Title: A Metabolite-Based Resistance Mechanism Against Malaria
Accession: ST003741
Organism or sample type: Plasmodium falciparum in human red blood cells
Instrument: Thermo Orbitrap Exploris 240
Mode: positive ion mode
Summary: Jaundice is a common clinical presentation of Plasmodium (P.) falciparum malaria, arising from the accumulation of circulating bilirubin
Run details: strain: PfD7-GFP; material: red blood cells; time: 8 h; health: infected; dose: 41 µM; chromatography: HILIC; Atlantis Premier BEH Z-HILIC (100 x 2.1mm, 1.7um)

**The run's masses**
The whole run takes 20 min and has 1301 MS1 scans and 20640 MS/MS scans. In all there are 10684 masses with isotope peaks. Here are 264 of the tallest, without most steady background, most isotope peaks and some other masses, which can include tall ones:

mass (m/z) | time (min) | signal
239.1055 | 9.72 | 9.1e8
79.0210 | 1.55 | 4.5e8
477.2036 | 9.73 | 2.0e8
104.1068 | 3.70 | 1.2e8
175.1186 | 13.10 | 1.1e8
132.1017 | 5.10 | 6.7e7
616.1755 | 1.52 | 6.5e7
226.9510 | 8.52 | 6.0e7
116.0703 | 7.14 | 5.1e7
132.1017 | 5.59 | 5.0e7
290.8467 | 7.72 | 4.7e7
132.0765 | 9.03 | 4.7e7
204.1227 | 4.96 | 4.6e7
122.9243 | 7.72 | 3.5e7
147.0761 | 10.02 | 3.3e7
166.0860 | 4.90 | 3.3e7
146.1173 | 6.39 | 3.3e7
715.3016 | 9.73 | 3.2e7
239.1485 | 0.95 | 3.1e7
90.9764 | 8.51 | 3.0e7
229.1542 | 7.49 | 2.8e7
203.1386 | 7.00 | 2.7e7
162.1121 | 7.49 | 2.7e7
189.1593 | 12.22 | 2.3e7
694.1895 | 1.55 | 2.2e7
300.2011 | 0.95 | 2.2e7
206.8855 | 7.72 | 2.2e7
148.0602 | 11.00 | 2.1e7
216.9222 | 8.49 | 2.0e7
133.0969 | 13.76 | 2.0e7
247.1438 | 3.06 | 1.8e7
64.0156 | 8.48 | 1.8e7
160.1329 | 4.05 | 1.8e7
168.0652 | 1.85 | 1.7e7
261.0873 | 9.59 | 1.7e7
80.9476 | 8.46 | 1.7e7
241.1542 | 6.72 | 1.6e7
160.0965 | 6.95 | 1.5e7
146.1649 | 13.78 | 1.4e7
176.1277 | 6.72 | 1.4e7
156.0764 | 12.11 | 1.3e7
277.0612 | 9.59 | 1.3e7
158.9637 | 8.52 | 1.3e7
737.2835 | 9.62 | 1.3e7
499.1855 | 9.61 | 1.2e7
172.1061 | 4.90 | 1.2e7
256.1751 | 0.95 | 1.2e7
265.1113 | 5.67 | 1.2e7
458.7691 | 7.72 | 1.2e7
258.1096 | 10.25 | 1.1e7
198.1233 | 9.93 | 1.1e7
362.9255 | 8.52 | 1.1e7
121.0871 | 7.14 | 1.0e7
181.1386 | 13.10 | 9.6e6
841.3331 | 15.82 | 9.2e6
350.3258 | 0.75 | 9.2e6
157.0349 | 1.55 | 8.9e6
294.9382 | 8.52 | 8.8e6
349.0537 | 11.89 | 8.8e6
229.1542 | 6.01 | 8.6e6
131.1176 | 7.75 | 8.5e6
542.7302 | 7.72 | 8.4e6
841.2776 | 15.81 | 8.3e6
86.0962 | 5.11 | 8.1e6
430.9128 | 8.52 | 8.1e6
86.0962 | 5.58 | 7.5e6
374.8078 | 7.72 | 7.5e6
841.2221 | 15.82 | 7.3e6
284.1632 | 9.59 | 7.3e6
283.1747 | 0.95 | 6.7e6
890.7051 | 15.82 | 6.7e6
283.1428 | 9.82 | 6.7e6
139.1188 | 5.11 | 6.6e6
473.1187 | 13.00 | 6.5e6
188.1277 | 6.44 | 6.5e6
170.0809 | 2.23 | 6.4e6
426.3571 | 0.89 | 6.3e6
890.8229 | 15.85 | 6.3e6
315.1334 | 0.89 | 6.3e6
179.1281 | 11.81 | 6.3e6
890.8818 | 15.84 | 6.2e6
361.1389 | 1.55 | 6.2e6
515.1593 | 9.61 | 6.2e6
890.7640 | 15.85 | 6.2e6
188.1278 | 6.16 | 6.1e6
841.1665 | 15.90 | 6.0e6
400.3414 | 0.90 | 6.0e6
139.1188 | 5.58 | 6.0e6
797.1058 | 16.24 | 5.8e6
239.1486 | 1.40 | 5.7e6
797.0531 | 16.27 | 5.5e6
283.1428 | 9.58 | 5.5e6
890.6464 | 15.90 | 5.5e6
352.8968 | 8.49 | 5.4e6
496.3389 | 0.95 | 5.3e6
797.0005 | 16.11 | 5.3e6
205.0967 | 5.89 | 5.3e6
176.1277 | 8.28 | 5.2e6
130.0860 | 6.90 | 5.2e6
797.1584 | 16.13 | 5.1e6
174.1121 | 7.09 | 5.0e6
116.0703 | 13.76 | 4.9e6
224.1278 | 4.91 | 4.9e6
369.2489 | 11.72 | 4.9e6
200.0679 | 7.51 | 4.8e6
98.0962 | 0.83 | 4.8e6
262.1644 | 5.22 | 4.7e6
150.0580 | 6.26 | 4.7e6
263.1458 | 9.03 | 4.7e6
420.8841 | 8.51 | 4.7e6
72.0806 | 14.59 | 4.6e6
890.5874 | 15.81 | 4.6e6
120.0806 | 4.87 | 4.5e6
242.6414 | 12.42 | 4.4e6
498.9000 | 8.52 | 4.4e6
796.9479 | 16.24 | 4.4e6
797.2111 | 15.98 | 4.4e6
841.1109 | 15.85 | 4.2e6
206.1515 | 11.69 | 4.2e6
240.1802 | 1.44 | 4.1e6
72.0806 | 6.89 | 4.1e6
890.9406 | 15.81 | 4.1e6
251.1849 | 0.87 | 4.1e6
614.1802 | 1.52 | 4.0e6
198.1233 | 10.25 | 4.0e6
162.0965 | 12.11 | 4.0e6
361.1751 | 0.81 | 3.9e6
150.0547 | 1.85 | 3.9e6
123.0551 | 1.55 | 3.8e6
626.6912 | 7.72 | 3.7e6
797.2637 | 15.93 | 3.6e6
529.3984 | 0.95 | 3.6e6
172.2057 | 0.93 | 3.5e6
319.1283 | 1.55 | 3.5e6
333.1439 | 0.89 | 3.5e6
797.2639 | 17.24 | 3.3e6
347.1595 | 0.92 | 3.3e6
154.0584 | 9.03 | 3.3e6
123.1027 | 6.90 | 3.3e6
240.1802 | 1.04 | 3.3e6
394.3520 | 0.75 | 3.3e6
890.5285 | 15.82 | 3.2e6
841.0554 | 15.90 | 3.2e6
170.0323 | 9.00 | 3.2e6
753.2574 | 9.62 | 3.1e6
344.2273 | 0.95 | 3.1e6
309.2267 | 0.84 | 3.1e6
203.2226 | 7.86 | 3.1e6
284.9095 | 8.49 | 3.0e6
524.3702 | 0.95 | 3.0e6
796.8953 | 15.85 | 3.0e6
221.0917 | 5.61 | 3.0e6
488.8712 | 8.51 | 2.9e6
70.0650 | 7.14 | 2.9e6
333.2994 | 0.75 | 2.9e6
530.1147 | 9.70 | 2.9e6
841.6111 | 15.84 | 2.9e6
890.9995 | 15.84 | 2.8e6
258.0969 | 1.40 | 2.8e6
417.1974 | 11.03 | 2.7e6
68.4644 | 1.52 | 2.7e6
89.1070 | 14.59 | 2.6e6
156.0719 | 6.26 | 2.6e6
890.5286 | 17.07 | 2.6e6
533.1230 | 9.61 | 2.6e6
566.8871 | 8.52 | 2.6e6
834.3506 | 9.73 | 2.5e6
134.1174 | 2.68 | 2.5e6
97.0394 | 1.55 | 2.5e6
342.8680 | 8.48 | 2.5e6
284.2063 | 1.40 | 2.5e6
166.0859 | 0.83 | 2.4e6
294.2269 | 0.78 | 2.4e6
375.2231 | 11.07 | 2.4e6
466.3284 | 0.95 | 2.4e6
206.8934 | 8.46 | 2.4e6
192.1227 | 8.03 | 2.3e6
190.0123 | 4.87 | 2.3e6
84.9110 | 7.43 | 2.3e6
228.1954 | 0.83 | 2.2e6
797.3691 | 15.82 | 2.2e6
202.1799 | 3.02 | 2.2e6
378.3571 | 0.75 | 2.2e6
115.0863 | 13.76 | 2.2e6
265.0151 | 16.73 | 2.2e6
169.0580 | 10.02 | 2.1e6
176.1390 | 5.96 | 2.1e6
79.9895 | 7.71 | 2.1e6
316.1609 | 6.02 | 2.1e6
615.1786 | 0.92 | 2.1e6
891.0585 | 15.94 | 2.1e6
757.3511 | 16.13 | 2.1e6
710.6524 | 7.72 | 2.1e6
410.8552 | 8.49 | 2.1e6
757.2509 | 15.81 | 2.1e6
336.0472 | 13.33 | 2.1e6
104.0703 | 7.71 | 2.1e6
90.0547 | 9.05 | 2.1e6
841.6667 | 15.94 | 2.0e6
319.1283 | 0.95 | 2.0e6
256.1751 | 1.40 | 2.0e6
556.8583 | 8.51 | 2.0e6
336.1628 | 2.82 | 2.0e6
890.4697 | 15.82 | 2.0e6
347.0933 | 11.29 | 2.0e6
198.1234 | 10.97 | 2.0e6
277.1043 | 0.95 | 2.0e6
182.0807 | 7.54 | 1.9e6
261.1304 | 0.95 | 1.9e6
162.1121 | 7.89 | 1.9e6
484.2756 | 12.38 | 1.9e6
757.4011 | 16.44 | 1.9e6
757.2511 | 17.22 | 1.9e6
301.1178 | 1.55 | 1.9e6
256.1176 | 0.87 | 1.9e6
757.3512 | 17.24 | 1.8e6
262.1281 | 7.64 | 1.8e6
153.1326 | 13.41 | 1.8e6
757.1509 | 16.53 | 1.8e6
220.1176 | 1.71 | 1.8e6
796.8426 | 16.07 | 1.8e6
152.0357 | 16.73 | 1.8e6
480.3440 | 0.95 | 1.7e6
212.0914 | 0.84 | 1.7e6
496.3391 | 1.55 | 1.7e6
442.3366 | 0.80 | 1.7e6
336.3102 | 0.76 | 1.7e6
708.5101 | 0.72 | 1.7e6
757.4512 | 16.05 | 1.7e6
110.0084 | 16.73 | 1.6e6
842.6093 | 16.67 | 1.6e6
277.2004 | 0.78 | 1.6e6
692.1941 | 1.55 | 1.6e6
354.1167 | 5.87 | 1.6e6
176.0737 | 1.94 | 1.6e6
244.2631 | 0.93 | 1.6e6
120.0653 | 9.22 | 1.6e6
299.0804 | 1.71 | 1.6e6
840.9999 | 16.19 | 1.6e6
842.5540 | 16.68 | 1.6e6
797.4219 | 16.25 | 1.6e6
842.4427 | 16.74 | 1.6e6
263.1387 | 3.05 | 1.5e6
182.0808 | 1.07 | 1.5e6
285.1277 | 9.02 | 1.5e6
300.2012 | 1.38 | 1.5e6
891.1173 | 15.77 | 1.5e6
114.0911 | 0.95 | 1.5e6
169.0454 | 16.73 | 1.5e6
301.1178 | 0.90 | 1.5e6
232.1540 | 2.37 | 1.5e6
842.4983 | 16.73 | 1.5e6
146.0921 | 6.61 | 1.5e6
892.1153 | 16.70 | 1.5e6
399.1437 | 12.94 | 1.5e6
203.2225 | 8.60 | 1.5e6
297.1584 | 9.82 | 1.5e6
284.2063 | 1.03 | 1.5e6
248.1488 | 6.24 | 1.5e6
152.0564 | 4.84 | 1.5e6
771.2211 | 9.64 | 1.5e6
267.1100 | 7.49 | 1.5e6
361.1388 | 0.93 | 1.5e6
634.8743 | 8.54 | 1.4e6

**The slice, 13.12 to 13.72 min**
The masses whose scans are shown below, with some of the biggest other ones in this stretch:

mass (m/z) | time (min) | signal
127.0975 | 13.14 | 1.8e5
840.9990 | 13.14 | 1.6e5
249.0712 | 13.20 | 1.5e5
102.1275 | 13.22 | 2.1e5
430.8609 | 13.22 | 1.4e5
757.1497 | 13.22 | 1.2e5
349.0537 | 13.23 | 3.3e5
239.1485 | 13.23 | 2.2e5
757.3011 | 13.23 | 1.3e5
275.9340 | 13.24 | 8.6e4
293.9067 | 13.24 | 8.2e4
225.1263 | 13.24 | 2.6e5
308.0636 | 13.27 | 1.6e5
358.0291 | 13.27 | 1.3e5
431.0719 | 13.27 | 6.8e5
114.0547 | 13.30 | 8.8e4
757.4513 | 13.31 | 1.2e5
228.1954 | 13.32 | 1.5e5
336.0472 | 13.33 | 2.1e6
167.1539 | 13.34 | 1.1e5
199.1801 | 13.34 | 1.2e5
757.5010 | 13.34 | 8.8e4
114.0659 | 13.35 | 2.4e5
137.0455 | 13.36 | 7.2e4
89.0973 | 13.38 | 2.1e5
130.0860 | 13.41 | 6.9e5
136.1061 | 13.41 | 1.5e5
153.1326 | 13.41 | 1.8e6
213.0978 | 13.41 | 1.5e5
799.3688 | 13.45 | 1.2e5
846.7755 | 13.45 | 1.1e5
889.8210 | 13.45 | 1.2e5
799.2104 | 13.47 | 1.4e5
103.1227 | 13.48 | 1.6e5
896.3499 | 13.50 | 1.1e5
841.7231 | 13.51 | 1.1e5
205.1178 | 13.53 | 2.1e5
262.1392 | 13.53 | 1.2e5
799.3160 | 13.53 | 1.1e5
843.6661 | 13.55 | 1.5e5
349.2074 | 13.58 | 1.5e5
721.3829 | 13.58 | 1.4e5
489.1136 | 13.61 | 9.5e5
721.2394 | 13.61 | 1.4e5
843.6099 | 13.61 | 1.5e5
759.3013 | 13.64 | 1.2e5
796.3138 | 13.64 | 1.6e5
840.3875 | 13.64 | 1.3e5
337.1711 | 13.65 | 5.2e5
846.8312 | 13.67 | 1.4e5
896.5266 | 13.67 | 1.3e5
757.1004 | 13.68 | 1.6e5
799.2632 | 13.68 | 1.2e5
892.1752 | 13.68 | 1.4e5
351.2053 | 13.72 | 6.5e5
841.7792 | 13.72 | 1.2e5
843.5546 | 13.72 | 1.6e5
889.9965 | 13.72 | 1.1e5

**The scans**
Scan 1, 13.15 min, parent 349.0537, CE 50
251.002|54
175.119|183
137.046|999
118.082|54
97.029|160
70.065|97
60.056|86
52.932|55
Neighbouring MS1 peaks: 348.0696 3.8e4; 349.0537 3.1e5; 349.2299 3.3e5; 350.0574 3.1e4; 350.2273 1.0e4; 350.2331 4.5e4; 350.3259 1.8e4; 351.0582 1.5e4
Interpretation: [M+H]+ of C10H13N4O8P; a weak lead is Inosine-5'-monophosphate, O=c1nc[nH]c2c1ncn2C1OC(COP(=O)(O)O)C(O)C1O or something close to it. Confidence 0.57. Likely class: Purine nucleotides. The spectrum may be mixed.
Candidates for C10H13N4O8P [M+H]+, with the chance of each: Inosine-5'-monophosphate, O=c1nc[nH]c2c1ncn2C1OC(COP(=O)(O)O)C(O)C1O: 31%; O=P(O)(O)OCC1OC(Oc2ncnc3nc[nH]c23)C(O)C1O: 4%; Inosine 2'-phosphate, O=c1nc[nH]c2c1ncn2C1OC(CO)C(O)C1OP(=O)(O)O: 4%; inosine 3'-monophosphate, O=P(O)(O)OC1C(CO)OC(n2cnc3c(O)ncnc32)C1O: 3%; something else: 58%
Peak formulas, by exact mass: 70.065 C4H8N+; 97.029 C5H5O2+; 137.046 C5H5N4O+

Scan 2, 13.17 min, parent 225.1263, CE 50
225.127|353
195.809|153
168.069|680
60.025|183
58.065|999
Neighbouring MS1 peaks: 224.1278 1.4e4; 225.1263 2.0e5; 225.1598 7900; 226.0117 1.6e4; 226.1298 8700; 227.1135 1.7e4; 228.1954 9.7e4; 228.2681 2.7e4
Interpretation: Ion C8H21N2O3S+, likely [M+H]+ of C8H20N2O3S; structure open. Confidence 0.74.
Peak formulas, by exact mass: 58.065 C3H8N+; 168.069 C5H14NO3S+ (C3H7N lost); 225.127 precursor

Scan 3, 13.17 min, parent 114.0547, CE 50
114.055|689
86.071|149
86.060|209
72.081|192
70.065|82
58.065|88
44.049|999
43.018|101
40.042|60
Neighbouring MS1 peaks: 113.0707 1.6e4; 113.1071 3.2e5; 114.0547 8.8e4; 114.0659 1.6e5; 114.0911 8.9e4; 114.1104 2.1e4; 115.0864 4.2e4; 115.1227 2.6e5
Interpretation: Composition C5H8NO2+; not identified further. Confidence 1.00. The spectrum may be mixed.
Candidates, with the chance of each: N-acetylalanine, CC(=O)NC(C)C(=O)O as [M+H-H2O]+: 27%; 1-methylpyrrole-2,4-diol, Cn1cc(O)cc1O as [M+H]+: 4%; something else: 69%
Peak formulas, by exact mass: 43.018 C2H3O+ (C3H5NO lost); 44.049 C2H6N+ (C3H2O2 lost); 58.065 C3H8N+ (C2O2 lost); 70.065 C4H8N+ (CO2 lost); 86.060 C4H8NO+ (CO lost); 114.055 precursor

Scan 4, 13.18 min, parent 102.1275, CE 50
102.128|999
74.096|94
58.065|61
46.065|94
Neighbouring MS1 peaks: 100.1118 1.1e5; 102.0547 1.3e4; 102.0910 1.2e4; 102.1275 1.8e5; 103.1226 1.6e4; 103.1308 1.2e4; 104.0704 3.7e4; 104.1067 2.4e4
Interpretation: Likely Triethylamine, CCN(CC)CC (C6H15N, [M+H]+). Confidence 0.71. Likely class: Organonitrogen compounds.
Candidates for C6H15N [M+H]+, with the chance of each: Triethylamine, CCN(CC)CC: 71%; something else: 29%
Peak formulas, by exact mass: 46.065 C2H8N+ (C4H8 lost); 58.065 C3H8N+ (C3H8 lost); 74.096 C4H12N+ (C2H4 lost); 102.128 precursor

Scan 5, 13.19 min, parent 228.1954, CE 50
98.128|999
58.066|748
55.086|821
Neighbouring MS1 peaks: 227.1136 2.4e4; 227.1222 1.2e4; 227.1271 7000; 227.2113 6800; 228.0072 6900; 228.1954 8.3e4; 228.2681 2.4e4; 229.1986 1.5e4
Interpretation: Composition C13H26NO2+; not identified further. This scan alone may not settle the call. Much of the strong signal is not assigned to this ion.

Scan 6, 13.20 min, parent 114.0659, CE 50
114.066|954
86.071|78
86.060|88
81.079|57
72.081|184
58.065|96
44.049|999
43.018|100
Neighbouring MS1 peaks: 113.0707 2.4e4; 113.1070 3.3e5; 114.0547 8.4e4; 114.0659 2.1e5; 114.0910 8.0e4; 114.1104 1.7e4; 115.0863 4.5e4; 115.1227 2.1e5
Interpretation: Likely Creatinine, CN1CC(=O)NC1=N (C4H7N3O, [M+H]+). Confidence 0.87. Likely class: Carboxylic acids and derivatives.
Candidates for C4H7N3O [M+H]+, with the chance of each: Creatinine, CN1CC(=O)NC1=N: 87%; something else: 13%
Peak formulas, by exact mass: 43.018 C2H3O+ (C2H5N3 lost); 44.049 C2H6N+ (C2H2N2O lost); 58.065 C3H8N+ (CN2O lost); 86.071 C3H8N3+ (CO lost); 114.066 precursor

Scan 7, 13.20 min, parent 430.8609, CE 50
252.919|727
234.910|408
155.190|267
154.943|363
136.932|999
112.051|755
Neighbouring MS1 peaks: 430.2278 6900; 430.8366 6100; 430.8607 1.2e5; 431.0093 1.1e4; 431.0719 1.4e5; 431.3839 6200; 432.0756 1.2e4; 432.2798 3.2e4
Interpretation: Likely inorganic or metal-containing ion. Confidence 0.80. The spectrum may be mixed.

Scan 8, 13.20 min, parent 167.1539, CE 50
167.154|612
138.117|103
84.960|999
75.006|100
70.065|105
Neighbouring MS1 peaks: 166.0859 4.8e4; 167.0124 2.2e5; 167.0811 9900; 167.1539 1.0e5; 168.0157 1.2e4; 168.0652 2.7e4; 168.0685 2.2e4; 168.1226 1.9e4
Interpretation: Likely inorganic or metal-containing ion. This scan alone may not settle the call. Confidence 0.78. The spectrum may be mixed.

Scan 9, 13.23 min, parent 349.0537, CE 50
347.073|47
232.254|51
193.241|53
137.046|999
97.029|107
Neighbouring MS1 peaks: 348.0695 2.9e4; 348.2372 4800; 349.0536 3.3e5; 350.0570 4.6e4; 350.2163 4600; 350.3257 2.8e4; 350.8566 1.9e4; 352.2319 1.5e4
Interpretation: Tentatively Inosine-5'-monophosphate, O=c1nc[nH]c2c1ncn2C1OC(COP(=O)(O)O)C(O)C1O (C10H13N4O8P, [M+H]+). Confidence 0.60.
Candidates for C10H13N4O8P [M+H]+, with the chance of each: Inosine-5'-monophosphate, O=c1nc[nH]c2c1ncn2C1OC(COP(=O)(O)O)C(O)C1O: 60%; Inosine 2'-phosphate, O=c1nc[nH]c2c1ncn2C1OC(CO)C(O)C1OP(=O)(O)O: 7%; O=P(O)(O)OCC1OC(n2cnc3nc(O)ncc32)C(O)C1O: 7%; something else: 26%
Peak formulas, by exact mass: 97.029 C5H5O2+; 137.046 C5H5N4O+

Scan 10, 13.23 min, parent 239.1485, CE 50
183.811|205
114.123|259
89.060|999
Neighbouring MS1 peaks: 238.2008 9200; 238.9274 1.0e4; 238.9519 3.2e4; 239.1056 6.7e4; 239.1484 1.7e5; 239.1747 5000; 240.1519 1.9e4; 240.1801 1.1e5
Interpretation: Tentatively pentaethylene glycol, OCCOCCOCCOCCOCCO (C10H22O6, [M+H]+). Confidence 0.52.
Candidates for C10H22O6 [M+H]+, with the chance of each: pentaethylene glycol, OCCOCCOCCOCCOCCO: 52%; something else: 48%
Peak formulas, by exact mass: 89.060 C4H9O2+

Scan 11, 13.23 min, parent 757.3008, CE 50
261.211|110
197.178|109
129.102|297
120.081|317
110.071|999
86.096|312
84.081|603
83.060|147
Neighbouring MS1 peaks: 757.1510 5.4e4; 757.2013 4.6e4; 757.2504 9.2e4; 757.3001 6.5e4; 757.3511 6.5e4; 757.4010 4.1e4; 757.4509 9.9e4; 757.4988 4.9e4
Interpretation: By mass alone: 129.102 C6H13N2O+, 120.081 C8H10N+, 110.071 C5H8N3+, 86.096 C5H12N+, 84.081 C5H10N+, 83.060 C4H7N2+. Possible markers: 120.081 (phenylalanine immonium), 110.071 (histidine immonium), 86.096 (leucine or isoleucine immonium). No confident formula. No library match. The spectrum may be mixed.

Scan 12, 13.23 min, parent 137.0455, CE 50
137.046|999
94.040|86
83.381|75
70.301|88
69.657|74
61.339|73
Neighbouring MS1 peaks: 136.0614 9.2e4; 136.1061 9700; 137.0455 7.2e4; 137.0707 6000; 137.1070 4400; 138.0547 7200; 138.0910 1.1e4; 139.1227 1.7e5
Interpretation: Composition C5H5N4O+; not identified further. This scan alone may not settle the call.

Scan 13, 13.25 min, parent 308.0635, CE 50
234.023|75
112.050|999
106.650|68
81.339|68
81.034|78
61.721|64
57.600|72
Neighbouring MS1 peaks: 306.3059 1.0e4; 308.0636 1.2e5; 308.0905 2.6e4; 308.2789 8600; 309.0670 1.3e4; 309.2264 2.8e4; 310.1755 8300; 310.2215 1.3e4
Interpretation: Tentatively 2'-deoxycytidine 5'-monophosphate, Nc1ccn(C2CC(O)C(COP(=O)(O)O)O2)c(=O)n1 (C9H14N3O7P, [M+H]+). Confidence 0.58.
Candidates for C9H14N3O7P [M+H]+, with the chance of each: 2'-deoxycytidine 5'-monophosphate, Nc1ccn(C2CC(O)C(COP(=O)(O)O)O2)c(=O)n1: 58%; 2'-Deoxycytidine-3'-monophosphate, Nc1ccn(C2CC(OP(=O)(O)O)C(CO)O2)c(=O)n1: 18%; Nc1ccn(C2OC(COP(=O)(O)O)CC2O)c(=O)n1: 4%; something else: 20%
Peak formulas, by exact mass: 81.034 C5H5O+; 112.050 C4H6N3O+

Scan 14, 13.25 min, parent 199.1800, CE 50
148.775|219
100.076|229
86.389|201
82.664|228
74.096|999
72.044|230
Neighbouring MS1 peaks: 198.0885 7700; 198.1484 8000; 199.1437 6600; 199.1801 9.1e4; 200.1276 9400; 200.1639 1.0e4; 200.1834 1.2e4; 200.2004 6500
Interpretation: Ion C11H23N2O+, likely [M+H]+ of C11H22N2O; structure open. Confidence 0.95. Likely class: Organic carbonic acids and derivatives.
Candidates for C11H22N2O [M+H]+, with the chance of each: 3-cyclohexyl-1,1-diethylurea, CCN(CC)C(=O)NC1CCCCC1: 20%; something else: 80%
Peak formulas, by exact mass: 72.044 C3H6NO+; 74.096 C4H12N+; 100.076 C5H10NO+ (C6H13N lost)

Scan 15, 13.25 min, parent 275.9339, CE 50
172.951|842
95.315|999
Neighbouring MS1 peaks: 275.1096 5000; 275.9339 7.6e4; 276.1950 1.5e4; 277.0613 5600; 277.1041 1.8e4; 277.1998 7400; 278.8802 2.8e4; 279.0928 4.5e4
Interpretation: Likely inorganic or metal-containing ion. This scan alone may not settle the call. Confidence 0.78.

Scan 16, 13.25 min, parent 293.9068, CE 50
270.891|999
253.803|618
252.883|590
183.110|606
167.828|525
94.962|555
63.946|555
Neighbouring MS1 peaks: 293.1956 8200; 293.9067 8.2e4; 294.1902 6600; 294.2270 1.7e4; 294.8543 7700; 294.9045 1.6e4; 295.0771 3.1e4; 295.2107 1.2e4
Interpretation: Likely inorganic or metal-containing ion. Confidence 0.65.

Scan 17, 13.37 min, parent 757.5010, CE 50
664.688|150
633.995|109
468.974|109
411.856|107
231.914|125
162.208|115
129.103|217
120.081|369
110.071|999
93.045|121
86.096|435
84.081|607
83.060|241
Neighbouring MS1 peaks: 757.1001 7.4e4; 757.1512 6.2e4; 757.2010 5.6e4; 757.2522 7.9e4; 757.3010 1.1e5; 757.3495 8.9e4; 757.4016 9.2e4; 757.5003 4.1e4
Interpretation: By mass alone: 120.081 C8H10N+, 110.071 C5H8N3+, 93.045 C5H5N2+, 86.096 C5H12N+, 84.081 C5H10N+, 83.060 C4H7N2+. Possible markers: 120.081 (phenylalanine immonium), 110.071 (histidine immonium), 86.096 (leucine or isoleucine immonium). No confident formula. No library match. The spectrum may be mixed.

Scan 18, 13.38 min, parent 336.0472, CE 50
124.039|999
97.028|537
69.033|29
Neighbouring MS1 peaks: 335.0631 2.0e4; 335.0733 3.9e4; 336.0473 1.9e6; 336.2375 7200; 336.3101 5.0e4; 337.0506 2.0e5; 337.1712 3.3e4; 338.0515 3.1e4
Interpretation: C11H14NO9P, seen as [M+H]+; assigned to nicotinate mononucleotide, O=C([O-])c1ccc[n+](C2OC(COP(=O)(O)O)C(O)C2O)c1. Confidence 0.95.
Candidates for C11H14NO9P [M+H]+, with the chance of each: nicotinate mononucleotide, O=C([O-])c1ccc[n+](C2OC(COP(=O)(O)O)C(O)C2O)c1: 95%; something else: 5%
Peak formulas, by exact mass: 97.028 C5H5O2+; 124.039 C6H6NO2+ from *[n+]1cccc(C(=O)[O-])c1

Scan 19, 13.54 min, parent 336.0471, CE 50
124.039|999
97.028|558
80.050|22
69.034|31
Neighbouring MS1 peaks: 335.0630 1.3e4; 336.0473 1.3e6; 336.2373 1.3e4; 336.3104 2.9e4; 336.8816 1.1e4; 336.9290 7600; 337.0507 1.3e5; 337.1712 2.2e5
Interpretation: C11H14NO9P, seen as [M+H]+; assigned to nicotinate mononucleotide, O=C([O-])c1ccc[n+](C2OC(COP(=O)(O)O)C(O)C2O)c1. Confidence 0.95. Likely class: Pyrimidine nucleotides.
Candidates for C11H14NO9P [M+H]+, with the chance of each: nicotinate mononucleotide, O=C([O-])c1ccc[n+](C2OC(COP(=O)(O)O)C(O)C2O)c1: 95%; something else: 5%
Peak formulas, by exact mass: 97.028 C5H5O2+; 124.039 C6H6NO2+ from *[n+]1cccc(C(=O)[O-])c1

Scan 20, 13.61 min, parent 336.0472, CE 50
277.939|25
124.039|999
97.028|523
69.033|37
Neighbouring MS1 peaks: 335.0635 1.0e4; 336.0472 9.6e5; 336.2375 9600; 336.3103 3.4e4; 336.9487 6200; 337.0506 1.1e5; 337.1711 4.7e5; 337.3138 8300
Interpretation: C11H14NO9P, seen as [M+H]+; assigned to nicotinate mononucleotide, O=C([O-])c1ccc[n+](C2OC(COP(=O)(O)O)C(O)C2O)c1. Confidence 0.95. Likely class: Pyrimidine nucleotides.
Candidates for C11H14NO9P [M+H]+, with the chance of each: nicotinate mononucleotide, O=C([O-])c1ccc[n+](C2OC(COP(=O)(O)O)C(O)C2O)c1: 95%; something else: 5%
Peak formulas, by exact mass: 97.028 C5H5O2+; 124.039 C6H6NO2+ from *[n+]1cccc(C(=O)[O-])c1

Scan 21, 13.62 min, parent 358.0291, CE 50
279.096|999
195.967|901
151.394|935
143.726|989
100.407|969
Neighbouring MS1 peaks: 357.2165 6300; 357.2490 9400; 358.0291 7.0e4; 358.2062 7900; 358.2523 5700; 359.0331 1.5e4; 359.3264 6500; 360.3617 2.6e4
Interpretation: This mass peaks at the same time as that of scan 18, and the two masses fit one molecule, C11H14NO9P, as [M+H]+ there and [M+Na]+ here. The ion is then C11H14NNaO9P+.

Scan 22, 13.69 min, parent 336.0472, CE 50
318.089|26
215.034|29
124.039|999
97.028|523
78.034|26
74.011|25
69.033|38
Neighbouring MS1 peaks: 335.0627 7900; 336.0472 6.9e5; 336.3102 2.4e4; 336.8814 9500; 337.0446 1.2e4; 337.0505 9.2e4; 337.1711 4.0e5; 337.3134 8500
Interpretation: C11H14NO9P, seen as [M+H]+; assigned to nicotinate mononucleotide, O=C([O-])c1ccc[n+](C2OC(COP(=O)(O)O)C(O)C2O)c1. Confidence 0.95. Likely class: Pyrimidine nucleotides.
Candidates for C11H14NO9P [M+H]+, with the chance of each: nicotinate mononucleotide, O=C([O-])c1ccc[n+](C2OC(COP(=O)(O)O)C(O)C2O)c1: 95%; something else: 5%
Peak formulas, by exact mass: 97.028 C5H5O2+; 124.039 C6H6NO2+ from *[n+]1cccc(C(=O)[O-])c1

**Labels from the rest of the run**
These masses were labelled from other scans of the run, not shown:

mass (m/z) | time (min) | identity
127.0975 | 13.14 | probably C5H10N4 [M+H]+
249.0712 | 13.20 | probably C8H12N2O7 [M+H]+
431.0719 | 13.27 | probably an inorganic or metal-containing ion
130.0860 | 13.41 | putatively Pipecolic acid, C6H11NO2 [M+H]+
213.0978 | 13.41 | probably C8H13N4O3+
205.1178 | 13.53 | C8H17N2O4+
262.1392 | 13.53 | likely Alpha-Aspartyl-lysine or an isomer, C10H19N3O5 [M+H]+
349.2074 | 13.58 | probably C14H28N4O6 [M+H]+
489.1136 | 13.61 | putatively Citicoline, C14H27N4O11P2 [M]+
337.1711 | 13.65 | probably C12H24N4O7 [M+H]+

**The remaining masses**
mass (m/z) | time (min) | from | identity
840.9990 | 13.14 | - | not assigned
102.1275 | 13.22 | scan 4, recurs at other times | likely Triethylamine, C6H15N [M+H]+, usually a lab contaminant (perhaps background, or a peak's tail)
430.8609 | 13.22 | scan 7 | probably an inorganic or metal-containing ion
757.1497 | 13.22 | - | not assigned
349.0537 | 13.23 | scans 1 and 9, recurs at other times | tentatively Inosine-5'-monophosphate or an isomer, C10H13N4O8P [M+H]+ (the spectrum may be mixed) (perhaps background, or a peak's tail)
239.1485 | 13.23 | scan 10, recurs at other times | tentatively pentaethylene glycol, C10H22O6 [M+H]+, usually a lab contaminant (perhaps background, or a peak's tail)
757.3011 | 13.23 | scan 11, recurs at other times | not assigned (perhaps background, or a peak's tail)
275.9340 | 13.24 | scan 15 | probably an inorganic or metal-containing ion
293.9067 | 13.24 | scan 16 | probably an inorganic or metal-containing ion
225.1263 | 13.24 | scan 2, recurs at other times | probably C8H20N2O3S [M+H]+ (perhaps background, or a peak's tail)
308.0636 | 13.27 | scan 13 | tentatively 2'-deoxycytidine 5'-monophosphate, C9H14N3O7P [M+H]+
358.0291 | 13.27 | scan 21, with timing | probably [M+Na]+ of the molecule that gives 336.0472 (nicotinate mononucleotide)
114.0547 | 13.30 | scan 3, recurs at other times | C5H8NO2+ (the spectrum may be mixed) (perhaps background, or a peak's tail)
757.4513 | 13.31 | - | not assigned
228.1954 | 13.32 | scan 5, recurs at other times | probably C13H26NO2+ (the spectrum may be mixed) (perhaps background, or a peak's tail)
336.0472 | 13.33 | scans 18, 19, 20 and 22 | nicotinate mononucleotide, C11H14NO9P [M+H]+
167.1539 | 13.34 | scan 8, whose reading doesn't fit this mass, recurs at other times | not assigned (perhaps background, or a peak's tail)
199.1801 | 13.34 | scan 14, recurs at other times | probably C11H22N2O [M+H]+ (perhaps background, or a peak's tail)
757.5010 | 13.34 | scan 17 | not assigned
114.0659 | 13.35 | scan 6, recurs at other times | likely Creatinine, C4H7N3O [M+H]+ (perhaps background, or a peak's tail)
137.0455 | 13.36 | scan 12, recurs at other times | probably C5H5N4O+ (perhaps background, or a peak's tail)
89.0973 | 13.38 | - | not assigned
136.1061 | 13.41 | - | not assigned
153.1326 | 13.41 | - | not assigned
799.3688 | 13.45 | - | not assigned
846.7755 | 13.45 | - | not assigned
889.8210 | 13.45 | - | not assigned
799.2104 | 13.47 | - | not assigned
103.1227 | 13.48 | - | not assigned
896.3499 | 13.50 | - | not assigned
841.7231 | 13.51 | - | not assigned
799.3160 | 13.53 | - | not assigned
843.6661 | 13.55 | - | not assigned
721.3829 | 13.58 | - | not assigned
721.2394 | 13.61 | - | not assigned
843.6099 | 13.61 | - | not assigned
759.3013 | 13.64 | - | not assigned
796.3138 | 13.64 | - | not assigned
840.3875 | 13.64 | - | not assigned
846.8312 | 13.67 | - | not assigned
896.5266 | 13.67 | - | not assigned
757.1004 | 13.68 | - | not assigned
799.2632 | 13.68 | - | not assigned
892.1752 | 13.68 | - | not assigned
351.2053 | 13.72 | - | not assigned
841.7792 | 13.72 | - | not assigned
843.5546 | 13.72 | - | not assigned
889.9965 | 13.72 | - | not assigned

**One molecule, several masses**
- At 13.33 min, 2 masses probably come from one molecule, nicotinate mononucleotide (C11H14NO9P): 336.0472 [M+H]+ and 358.0291 [M+Na]+.